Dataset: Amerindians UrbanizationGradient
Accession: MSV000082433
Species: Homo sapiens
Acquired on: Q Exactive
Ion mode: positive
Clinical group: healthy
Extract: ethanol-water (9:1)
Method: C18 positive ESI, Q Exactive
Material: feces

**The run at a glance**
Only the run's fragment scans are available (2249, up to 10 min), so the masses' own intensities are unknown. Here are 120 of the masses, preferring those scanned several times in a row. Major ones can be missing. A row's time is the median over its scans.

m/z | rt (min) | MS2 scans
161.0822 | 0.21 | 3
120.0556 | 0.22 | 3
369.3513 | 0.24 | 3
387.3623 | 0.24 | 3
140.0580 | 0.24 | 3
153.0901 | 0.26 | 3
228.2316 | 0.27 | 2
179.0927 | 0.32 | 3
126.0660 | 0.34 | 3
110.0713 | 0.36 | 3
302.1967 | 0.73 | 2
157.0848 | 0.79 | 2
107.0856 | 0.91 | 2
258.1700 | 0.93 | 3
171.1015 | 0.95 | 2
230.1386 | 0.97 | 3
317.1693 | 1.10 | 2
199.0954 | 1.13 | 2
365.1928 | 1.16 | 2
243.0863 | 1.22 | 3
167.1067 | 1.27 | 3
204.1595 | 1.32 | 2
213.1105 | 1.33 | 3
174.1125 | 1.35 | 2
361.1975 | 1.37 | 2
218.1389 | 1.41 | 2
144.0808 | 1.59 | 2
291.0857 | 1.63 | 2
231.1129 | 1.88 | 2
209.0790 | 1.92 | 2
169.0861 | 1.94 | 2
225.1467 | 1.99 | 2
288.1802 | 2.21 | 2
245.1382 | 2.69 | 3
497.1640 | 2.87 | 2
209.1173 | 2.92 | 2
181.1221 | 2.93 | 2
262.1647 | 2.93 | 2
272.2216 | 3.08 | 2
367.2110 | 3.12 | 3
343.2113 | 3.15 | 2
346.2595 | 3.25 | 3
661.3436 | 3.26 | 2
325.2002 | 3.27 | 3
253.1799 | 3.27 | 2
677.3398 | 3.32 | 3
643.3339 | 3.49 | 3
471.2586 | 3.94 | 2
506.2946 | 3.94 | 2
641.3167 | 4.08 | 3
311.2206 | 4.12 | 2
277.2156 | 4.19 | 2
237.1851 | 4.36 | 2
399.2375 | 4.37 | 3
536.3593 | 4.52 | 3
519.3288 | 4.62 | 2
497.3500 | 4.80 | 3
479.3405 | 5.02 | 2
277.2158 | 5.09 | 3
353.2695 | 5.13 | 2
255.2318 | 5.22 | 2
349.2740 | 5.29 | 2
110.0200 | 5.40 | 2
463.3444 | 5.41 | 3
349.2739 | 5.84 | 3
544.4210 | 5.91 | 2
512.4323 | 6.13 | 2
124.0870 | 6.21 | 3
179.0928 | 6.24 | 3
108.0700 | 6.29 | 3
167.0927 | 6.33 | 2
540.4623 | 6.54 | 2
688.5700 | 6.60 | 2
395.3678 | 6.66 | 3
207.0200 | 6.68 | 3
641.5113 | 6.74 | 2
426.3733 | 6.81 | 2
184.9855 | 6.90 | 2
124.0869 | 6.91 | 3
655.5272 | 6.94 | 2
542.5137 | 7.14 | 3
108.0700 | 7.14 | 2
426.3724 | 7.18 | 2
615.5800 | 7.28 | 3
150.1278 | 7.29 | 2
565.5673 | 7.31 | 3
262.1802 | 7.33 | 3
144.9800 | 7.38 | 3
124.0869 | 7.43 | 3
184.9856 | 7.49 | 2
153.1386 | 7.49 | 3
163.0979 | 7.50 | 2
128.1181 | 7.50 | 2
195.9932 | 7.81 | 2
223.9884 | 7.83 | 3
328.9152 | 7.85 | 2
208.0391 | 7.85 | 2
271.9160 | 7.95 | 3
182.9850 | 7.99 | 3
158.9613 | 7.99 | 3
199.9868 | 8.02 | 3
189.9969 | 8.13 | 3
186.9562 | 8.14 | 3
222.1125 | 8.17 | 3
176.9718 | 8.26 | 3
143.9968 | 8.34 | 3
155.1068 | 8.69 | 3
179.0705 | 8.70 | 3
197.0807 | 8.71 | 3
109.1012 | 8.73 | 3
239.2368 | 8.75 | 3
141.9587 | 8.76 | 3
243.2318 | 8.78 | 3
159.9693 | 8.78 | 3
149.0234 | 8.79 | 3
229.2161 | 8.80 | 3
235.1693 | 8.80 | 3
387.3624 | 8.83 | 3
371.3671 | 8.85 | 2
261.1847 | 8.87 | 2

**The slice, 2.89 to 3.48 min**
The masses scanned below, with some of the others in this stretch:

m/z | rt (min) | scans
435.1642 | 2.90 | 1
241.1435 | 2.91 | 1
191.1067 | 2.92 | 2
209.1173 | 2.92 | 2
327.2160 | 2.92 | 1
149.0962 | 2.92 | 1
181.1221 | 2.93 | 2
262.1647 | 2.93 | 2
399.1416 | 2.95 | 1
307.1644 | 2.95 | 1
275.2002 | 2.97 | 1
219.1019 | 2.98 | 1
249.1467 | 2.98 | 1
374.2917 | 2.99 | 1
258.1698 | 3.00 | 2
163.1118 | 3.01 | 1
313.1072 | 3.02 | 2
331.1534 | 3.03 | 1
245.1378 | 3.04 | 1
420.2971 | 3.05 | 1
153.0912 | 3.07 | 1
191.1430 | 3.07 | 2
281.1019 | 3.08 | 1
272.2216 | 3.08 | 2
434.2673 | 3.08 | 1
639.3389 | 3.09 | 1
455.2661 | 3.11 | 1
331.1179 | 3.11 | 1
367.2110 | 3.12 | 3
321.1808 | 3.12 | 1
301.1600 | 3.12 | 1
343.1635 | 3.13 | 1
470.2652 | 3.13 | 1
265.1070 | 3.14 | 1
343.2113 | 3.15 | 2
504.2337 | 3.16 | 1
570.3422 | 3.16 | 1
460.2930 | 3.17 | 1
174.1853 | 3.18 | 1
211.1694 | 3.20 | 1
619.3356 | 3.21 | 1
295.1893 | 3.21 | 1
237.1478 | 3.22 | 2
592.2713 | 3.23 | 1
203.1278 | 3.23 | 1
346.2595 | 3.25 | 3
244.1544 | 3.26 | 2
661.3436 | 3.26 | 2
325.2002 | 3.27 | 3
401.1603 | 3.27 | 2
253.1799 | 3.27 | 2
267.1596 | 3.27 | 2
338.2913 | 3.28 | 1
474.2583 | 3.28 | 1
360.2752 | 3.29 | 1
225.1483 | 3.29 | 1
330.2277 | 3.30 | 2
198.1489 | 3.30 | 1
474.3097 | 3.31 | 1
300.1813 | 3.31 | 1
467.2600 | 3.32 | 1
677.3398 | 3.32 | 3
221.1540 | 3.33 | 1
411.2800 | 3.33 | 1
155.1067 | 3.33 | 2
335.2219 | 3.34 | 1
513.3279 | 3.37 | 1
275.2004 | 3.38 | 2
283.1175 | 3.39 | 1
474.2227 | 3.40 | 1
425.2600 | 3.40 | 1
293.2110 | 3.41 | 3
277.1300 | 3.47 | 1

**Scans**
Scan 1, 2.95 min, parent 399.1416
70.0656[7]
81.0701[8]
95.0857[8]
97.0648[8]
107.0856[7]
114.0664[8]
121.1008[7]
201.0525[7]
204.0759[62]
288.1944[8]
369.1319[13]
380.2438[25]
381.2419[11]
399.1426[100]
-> Mass differences fit CH2O to 369.1319. Low-mass fragments fit 107.0856 C8H11+, 95.0857 C7H11+, 81.0701 C6H9+, 70.0656 C4H8N+. No confident formula. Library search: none.

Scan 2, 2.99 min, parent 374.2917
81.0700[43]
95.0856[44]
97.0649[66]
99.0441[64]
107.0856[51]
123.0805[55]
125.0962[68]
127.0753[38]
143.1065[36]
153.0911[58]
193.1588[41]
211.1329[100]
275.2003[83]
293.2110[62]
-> Low-mass fragments fit 107.0856 C8H11+, 97.0649 C6H9O+, 95.0856 C7H11+, 81.0700 C6H9+. Candidate ion formulas, none certain: C20H40NO5+, score 0.36. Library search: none.

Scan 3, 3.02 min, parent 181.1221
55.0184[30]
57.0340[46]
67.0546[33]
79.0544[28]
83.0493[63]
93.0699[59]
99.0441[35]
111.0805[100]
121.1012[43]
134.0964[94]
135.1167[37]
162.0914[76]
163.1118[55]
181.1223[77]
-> Mass differences fit H2O to 163.1118, CH2O2 to 135.1167. Low-mass fragments fit 135.1167 C10H15+, 134.0964 C9H12N+, 93.0699 C7H9+, 83.0493 C5H7O+, 79.0544 C6H7+, 67.0546 C5H7+, 57.0340 C3H5O+, 55.0184 C3H3O+. No confident formula. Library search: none.

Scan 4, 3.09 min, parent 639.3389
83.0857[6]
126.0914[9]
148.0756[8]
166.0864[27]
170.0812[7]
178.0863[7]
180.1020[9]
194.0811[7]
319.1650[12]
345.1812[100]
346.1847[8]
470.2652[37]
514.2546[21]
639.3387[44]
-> Ion C34H47N4O8+, likely [M+H]+ of C34H46N4O8; structure open.
Peaks:
- 639.3387 C34H47N4O8+ precursor
- 514.2546 C27H36N3O7+
- 470.2652 C26H36N3O5+
- 345.1812 C19H25N2O4+
- 319.1650 C17H23N2O4+
- 194.0811 C10H12NO3+
- 180.1020 C10H14NO2+
- 178.0863 C10H12NO2+
- 170.0812 C8H12NO3+
- 166.0864 C9H12NO2+
- 148.0756 C9H10NO+
- 126.0914 C7H12NO+
- 83.0857 C6H11+

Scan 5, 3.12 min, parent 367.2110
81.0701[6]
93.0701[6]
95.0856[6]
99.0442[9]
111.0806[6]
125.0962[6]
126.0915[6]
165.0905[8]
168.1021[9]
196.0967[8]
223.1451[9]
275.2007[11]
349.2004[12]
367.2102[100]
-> Tentative composition C20H31O6+.
Peaks:
- 367.2102 C20H31O6+ precursor
- 349.2004 C20H29O5+ (H2O lost)
- 275.2007 C18H27O2+ (C2H4O4 lost)
- 165.0905 C10H13O2+
- 125.0962 C8H13O+
- 111.0806 C7H11O+
- 99.0442 C5H7O2+
- 95.0856 C7H11+
- 93.0701 C7H9+
- 81.0701 C6H9+

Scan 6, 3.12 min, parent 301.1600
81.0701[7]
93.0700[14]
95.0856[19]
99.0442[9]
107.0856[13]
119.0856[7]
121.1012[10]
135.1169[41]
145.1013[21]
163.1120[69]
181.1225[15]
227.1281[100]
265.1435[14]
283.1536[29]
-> Low-mass fragments fit 163.1120 C11H15O+, 135.1169 C10H15+, 119.0856 C9H11+, 107.0856 C8H11+, 99.0442 C5H7O2+, 95.0856 C7H11+, 93.0700 C7H9+, 81.0701 C6H9+. No confident formula. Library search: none.

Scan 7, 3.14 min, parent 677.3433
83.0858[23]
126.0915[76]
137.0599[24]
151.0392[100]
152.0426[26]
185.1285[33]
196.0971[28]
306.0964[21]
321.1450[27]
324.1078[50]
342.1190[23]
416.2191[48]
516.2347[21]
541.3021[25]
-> Low-mass fragments fit 83.0858 C6H11+. No confident formula. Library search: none.

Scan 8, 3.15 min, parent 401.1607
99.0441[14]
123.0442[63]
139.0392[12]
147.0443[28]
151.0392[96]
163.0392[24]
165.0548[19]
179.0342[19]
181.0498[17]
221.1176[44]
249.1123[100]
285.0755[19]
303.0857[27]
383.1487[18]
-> Tentative composition C22H25O7+. This scan alone may not settle the call.
Peaks:
- 383.1487 C22H23O6+ (H2O lost)
- 303.0857 C16H15O6+ (C6H10O lost)
- 285.0755 C16H13O5+
- 249.1123 C14H17O4+
- 221.1176 C13H17O3+
- 181.0498 C9H9O4+
- 179.0342 C9H7O4+
- 165.0548 C9H9O3+
- 163.0392 C9H7O3+
- 151.0392 C8H7O3+
- 147.0443 C9H7O2+
- 139.0392 C7H7O3+
- 123.0442 C7H7O2+
- 99.0441 C5H7O2+

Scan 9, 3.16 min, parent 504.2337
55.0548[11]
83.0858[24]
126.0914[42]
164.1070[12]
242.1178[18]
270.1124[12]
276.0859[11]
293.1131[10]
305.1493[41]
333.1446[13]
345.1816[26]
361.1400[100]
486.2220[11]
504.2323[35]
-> Mass differences fit H2O to 486.2220. Low-mass fragments fit 83.0858 C6H11+, 55.0548 C4H7+. Candidate ion formulas, none certain: C25H34N3O8+, score 0.39. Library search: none.

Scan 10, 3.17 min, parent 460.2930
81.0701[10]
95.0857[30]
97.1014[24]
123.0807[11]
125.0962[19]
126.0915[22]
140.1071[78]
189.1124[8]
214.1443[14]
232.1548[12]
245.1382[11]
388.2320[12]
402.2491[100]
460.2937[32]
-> Low-mass fragments fit 126.0915 C7H12NO+, 123.0807 C8H11O+, 97.1014 C7H13+, 95.0857 C7H11+, 81.0701 C6H9+. No confident formula. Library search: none.

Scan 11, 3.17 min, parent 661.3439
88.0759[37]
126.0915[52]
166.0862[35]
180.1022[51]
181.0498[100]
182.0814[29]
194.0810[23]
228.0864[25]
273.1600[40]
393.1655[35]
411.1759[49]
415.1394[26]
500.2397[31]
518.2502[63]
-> Tentative composition C33H49N4O10+. This scan alone may not settle the call.
Peaks:
- 518.2502 C26H36N3O8+
- 500.2397 C26H34N3O7+
- 415.1394 C22H23O8+
- 411.1759 C19H27N2O8+
- 393.1655 C19H25N2O7+
- 273.1600 C16H21N2O2+
- 228.0864 C10H14NO5+
- 194.0810 C10H12NO3+
- 182.0814 C9H12NO3+
- 181.0498 C9H9O4+
- 180.1022 C10H14NO2+
- 166.0862 C9H12NO2+
- 126.0915 C7H12NO+
- 88.0759 C4H10NO+

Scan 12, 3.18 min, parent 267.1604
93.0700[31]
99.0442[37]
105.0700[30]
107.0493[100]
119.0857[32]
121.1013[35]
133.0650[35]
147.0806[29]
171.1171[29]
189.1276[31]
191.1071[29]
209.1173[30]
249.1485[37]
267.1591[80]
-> Composition C15H23O4+; not identified further. This scan alone may not settle the call.
Peaks:
- 267.1591 C15H23O4+ precursor
- 249.1485 C15H21O3+ (H2O lost)
- 209.1173 C12H17O3+ (C3H6O lost)
- 191.1071 C12H15O2+ (C3H8O2 lost)
- 189.1276 C13H17O+ (C2H6O3 lost)
- 171.1171 C13H15+
- 147.0806 C10H11O+
- 133.0650 C9H9O+
- 119.0857 C9H11+
- 107.0493 C7H7O+
- 105.0700 C8H9+
- 99.0442 C5H7O2+
- 93.0700 C7H9+

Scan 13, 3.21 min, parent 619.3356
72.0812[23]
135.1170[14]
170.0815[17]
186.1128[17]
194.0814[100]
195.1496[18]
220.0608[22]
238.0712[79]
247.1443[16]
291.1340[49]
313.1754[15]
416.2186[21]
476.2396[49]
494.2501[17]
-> Low-mass fragments fit 170.0815 C8H12NO3+, 135.1170 C10H15+, 72.0812 C4H10N+. No confident formula. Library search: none.

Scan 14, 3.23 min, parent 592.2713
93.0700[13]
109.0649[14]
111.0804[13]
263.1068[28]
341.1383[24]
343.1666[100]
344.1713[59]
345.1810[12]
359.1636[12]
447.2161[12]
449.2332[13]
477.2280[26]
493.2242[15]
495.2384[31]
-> Low-mass fragments fit 109.0649 C7H9O+, 93.0700 C7H9+. No confident formula. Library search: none.

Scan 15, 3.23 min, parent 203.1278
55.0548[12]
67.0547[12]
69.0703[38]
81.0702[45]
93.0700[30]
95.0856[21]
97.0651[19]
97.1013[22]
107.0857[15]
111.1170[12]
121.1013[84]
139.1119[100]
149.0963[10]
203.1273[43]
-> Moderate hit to Sebacic acid, O=C(O)CCCCCCCCC(=O)O; C10H18O4 as [M+H]+. The formula is firmer than the structure. Lipid shorthand: FA 10:1;O2.
Peaks:
- 203.1273 C10H19O4+ precursor
- 149.0963 C10H13O+ (3 H2O lost)
- 139.1119 C9H15O+ (CH2O2 + H2O lost)
- 111.1170 C8H15+ (C2H4O4 lost)
- 107.0857 C8H11+
- 97.1013 C7H13+
- 97.0651 C6H9O+
- 95.0856 C7H11+
- 93.0700 C7H9+
- 81.0702 C6H9+
- 69.0703 C5H9+
- 67.0547 C5H7+
- 55.0548 C4H7+

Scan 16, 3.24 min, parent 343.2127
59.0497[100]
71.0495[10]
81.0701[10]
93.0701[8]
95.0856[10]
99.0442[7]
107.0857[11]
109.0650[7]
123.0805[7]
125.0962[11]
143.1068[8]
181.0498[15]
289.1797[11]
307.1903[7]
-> Tentative composition C18H31O6+.
Peaks:
- 307.1903 C18H27O4+ (2 H2O lost)
- 289.1797 C18H25O3+ (3 H2O lost)
- 181.0498 C9H9O4+
- 143.1068 C8H15O2+
- 125.0962 C8H13O+
- 123.0805 C8H11O+
- 109.0650 C7H9O+
- 107.0857 C8H11+
- 99.0442 C5H7O2+
- 95.0856 C7H11+
- 93.0701 C7H9+
- 81.0701 C6H9+
- 71.0495 C4H7O+
- 59.0497 C3H7O+

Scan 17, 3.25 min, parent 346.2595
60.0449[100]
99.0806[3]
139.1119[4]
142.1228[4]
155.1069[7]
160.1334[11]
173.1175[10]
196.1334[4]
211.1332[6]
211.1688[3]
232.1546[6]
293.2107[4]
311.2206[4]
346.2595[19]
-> Tentative composition C18H36NO5+. This scan alone may not settle the call.
Peaks:
- 346.2595 C18H36NO5+ precursor
- 311.2206 C18H31O4+ (H2O + NH3 lost)
- 293.2107 C18H29O3+ (2 H2O + NH3 lost)
- 232.1546 C11H22NO4+
- 173.1175 C9H17O3+
- 160.1334 C8H18NO2+
- 155.1069 C9H15O2+

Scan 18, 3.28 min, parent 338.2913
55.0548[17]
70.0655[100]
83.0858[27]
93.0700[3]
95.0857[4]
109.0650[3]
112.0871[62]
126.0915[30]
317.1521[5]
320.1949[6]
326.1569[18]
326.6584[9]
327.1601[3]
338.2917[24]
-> Low-mass fragments fit 126.0915 C7H12NO+, 112.0871 C5H10N3+, 83.0858 C6H11+, 70.0655 C4H8N+, 55.0548 C4H7+. Often a marker: 70.0655 (proline immonium); isomers are possible. Candidate ion formulas, none certain: C18H36N5O+, score 0.17. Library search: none.

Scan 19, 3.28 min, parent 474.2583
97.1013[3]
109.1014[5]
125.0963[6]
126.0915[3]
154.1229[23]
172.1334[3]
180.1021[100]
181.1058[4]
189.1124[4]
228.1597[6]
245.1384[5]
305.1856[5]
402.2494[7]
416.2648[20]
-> Low-mass fragments fit 154.1229 C9H16NO+, 125.0963 C8H13O+. Candidate ion formulas, none certain: C21H42NNaO7P+, score 0.19. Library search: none.

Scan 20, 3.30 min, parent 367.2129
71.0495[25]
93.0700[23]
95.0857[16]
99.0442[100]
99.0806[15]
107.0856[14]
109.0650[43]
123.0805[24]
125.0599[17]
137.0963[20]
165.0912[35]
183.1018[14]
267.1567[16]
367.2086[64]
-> Candidate ion formulas, none certain: C20H31O6+, score 0.67; C21H27N4O2+, score 0.24; C17H35O6S+, score 0.09. Under C20H31O6+: fragments: 183.1018 C10H15O3+, 165.0912 C10H13O2+, 137.0963 C9H13O+, 125.0599 C7H9O2+, 123.0805 C8H11O+, 109.0650 C7H9O+, 107.0856 C8H11+, 99.0806 C6H11O+, 99.0442 C5H7O2+, 95.0857 C7H11+, 93.0700 C7H9+, 71.0495 C4H7O+. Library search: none. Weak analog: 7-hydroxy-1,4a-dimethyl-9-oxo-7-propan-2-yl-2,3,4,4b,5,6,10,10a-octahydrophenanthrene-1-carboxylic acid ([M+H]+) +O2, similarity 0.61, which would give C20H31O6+.

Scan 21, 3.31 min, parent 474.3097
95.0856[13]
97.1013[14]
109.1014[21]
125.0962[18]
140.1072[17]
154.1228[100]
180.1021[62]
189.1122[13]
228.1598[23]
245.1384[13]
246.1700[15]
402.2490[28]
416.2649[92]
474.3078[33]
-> Low-mass fragments fit 154.1228 C9H16NO+, 140.1072 C8H14NO+, 109.1014 C8H13+, 97.1013 C7H13+, 95.0856 C7H11+. No confident formula. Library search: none.

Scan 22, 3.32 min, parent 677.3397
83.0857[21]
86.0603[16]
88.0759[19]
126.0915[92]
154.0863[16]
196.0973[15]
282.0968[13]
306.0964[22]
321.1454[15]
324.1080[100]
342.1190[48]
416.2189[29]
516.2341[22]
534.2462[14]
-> Low-mass fragments fit 126.0915 C7H12NO+, 88.0759 C4H10NO+, 86.0603 C4H8NO+, 83.0857 C6H11+. No confident formula. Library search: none.

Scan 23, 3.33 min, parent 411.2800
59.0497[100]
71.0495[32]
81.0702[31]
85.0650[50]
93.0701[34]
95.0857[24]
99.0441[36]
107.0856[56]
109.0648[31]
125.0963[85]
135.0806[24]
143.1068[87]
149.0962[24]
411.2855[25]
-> Low-mass fragments fit 135.0806 C9H11O+, 125.0963 C8H13O+, 107.0856 C8H11+, 95.0857 C7H11+, 93.0701 C7H9+, 85.0650 C5H9O+, 81.0702 C6H9+, 71.0495 C4H7O+, 59.0497 C3H7O+. No confident formula. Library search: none.

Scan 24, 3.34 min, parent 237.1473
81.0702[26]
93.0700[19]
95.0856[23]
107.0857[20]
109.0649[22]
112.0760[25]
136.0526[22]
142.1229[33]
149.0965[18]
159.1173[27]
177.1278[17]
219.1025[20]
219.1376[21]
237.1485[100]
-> Ion C14H21O3+, likely [M+H]+ of C14H20O3; structure open.
Peaks:
- 237.1485 C14H21O3+ precursor
- 219.1376 C14H19O2+ (H2O lost)
- 177.1278 C12H17O+ (C2H4O2 lost)
- 159.1173 C12H15+ (C2H6O3 lost)
- 149.0965 C10H13O+ (C4H8O2 lost)
- 136.0526 C8H8O2+•
- 109.0649 C7H9O+
- 107.0857 C8H11+
- 95.0856 C7H11+
- 93.0700 C7H9+
- 81.0702 C6H9+

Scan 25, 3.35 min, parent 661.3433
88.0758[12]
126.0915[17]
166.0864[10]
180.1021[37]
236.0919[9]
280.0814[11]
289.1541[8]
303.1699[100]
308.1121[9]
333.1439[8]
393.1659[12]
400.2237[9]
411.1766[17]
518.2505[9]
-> Tentative composition C33H49N4O10+.
Peaks:
- 518.2505 C26H36N3O8+
- 411.1766 C19H27N2O8+
- 400.2237 C22H30N3O4+
- 393.1659 C19H25N2O7+
- 333.1439 C17H21N2O5+
- 308.1121 C15H18NO6+
- 303.1699 C17H23N2O3+
- 289.1541 C16H21N2O3+
- 280.0814 C13H14NO6+
- 236.0919 C12H14NO4+
- 180.1021 C10H14NO2+
- 166.0864 C9H12NO2+
- 126.0915 C7H12NO+
- 88.0758 C4H10NO+

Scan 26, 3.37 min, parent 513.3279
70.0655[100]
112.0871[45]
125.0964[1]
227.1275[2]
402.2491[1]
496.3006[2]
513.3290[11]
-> Candidate ion formulas, none certain: C25H45N4O7+, score 0.73. Top candidate: [M+H]+ of C25H44N4O7. Under C25H45N4O7+: fragment formulas: 112.0871 C5H10N3+, 70.0655 C4H8N+. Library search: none.

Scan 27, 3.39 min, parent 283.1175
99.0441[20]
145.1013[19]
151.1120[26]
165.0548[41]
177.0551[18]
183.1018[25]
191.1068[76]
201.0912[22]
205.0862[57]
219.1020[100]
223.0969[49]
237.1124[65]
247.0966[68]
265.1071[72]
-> Ion C14H19O6+, likely [M+H]+ of C14H18O6; structure open.
Peaks:
- 265.1071 C14H17O5+ (H2O lost)
- 247.0966 C14H15O4+ (2 H2O lost)
- 237.1124 C13H17O4+ (CH2O2 lost)
- 223.0969 C12H15O4+ (C2H4O2 lost)
- 219.1020 C13H15O3+ (CH2O2 + H2O lost)
- 205.0862 C12H13O3+ (C2H6O3 lost)
- 201.0912 C13H13O2+
- 191.1068 C12H15O2+ (C2H4O4 lost)
- 183.1018 C10H15O3+
- 177.0551 C10H9O3+
- 165.0548 C9H9O3+
- 151.1120 C10H15O+
- 145.1013 C11H13+
- 99.0441 C5H7O2+

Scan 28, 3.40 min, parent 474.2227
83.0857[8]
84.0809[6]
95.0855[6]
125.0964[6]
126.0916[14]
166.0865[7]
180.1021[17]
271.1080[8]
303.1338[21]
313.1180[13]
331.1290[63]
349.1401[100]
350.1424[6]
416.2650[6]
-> Tentative composition C24H32N3O7+.
Peaks:
- 349.1401 C17H21N2O6+
- 331.1290 C17H19N2O5+
- 313.1180 C17H17N2O4+
- 303.1338 C16H19N2O4+
- 271.1080 C15H15N2O3+
- 180.1021 C10H14NO2+
- 166.0865 C9H12NO2+
- 126.0916 C7H12NO+
- 125.0964 C8H13O+
- 95.0855 C7H11+
- 84.0809 C5H10N+
- 83.0857 C6H11+

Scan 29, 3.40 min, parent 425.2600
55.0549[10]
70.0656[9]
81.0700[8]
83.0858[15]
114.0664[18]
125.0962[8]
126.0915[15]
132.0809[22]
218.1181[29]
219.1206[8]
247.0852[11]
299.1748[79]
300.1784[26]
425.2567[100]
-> Low-mass fragments fit 132.0809 C9H10N+, 126.0915 C7H12NO+, 83.0858 C6H11+, 81.0700 C6H9+, 70.0656 C4H8N+, 55.0549 C4H7+. No confident formula. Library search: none.

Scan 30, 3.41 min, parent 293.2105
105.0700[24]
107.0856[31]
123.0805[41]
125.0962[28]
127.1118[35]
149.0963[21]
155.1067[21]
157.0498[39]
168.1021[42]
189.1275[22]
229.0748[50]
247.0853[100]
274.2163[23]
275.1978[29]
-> Composition C18H29O3+; not identified further.
Peaks:
- 189.1275 C13H17O+
- 155.1067 C9H15O2+
- 149.0963 C10H13O+
- 127.1118 C8H15O+
- 125.0962 C8H13O+
- 123.0805 C8H11O+
- 107.0856 C8H11+
- 105.0700 C8H9+

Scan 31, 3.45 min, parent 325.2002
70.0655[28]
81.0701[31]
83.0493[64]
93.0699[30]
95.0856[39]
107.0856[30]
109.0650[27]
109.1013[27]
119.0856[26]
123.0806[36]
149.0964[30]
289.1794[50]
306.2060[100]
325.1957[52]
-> Mass differences fit 2 H2O to 289.1794. Low-mass fragments fit 149.0964 C10H13O+, 123.0806 C8H11O+, 119.0856 C9H11+, 109.1013 C8H13+, 109.0650 C7H9O+, 107.0856 C8H11+, 95.0856 C7H11+, 93.0699 C7H9+, 83.0493 C5H7O+, 81.0701 C6H9+, 70.0655 C4H8N+. Often a marker: 70.0655 (proline immonium); isomers are possible. No confident formula. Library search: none.

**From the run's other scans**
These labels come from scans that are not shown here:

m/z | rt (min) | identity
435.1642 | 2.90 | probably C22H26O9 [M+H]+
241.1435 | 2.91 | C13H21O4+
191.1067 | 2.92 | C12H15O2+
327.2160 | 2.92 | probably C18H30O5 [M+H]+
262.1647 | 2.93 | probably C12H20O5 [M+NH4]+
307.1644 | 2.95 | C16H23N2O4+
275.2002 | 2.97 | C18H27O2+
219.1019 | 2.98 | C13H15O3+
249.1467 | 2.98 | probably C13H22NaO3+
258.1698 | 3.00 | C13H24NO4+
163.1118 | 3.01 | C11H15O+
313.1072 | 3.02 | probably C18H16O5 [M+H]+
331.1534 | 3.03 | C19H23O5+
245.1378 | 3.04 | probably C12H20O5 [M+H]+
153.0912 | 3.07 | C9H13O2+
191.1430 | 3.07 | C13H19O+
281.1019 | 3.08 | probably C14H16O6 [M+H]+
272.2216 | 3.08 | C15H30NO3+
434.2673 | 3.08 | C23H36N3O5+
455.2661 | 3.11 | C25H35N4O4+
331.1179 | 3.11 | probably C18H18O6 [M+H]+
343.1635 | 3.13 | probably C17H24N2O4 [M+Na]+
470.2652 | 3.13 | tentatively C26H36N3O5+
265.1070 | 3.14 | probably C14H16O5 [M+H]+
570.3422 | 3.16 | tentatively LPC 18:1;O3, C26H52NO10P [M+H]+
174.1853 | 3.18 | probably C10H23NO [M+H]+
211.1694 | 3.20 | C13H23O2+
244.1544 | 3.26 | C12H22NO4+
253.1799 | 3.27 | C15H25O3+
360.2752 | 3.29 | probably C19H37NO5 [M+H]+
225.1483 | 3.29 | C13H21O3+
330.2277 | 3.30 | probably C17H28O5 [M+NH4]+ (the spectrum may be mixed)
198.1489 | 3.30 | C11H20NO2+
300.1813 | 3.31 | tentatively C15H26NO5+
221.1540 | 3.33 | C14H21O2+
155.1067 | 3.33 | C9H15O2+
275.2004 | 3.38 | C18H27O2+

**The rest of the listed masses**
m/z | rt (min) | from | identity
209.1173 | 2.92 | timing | probably [M+H-2H2O]+ of the molecule that gives 262.1647 (C12H20O5)
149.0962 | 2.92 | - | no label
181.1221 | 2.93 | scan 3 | no label
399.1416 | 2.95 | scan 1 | no label
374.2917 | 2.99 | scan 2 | no label
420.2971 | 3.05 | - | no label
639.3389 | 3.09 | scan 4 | probably C34H46N4O8 [M+H]+
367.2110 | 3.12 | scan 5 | tentatively C20H31O6+
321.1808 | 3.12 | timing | probably [M+H]+ of the molecule that gives 343.1635 (C17H24N2O4)
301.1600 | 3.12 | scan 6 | no label
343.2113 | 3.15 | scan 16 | tentatively C18H31O6+
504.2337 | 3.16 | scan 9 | no label
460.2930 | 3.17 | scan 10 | no label
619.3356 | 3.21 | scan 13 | no label
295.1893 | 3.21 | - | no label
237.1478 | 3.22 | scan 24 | probably C14H20O3 [M+H]+
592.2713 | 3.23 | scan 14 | no label
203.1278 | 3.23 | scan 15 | tentatively Sebacic acid or an isomer, C10H18O4 [M+H]+
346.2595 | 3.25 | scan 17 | tentatively C18H36NO5+
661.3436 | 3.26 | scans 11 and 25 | tentatively C33H49N4O10+
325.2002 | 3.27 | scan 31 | no label
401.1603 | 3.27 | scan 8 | tentatively C22H25O7+
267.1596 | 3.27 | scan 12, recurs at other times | probably C15H23O4+ (perhaps background, or a peak's tail)
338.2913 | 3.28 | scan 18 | no label
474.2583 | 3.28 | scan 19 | no label
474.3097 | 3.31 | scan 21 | no label
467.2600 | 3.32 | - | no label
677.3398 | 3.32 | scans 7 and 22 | no label
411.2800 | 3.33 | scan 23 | no label
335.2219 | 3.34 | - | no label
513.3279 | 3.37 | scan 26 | no label
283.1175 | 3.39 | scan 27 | probably C14H18O6 [M+H]+
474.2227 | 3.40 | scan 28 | tentatively C24H32N3O7+
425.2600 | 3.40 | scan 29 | no label
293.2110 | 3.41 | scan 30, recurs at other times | C18H29O3+ (perhaps background, or a peak's tail)
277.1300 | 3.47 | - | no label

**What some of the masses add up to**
- At 2.93 min, 2 masses probably come from one molecule, C12H20O5: 262.1647 [M+NH4]+ and 209.1173 [M+H-2H2O]+.
- At 3.13 min, 2 masses probably come from one molecule, C17H24N2O4: 343.1635 [M+Na]+ and 321.1808 [M+H]+.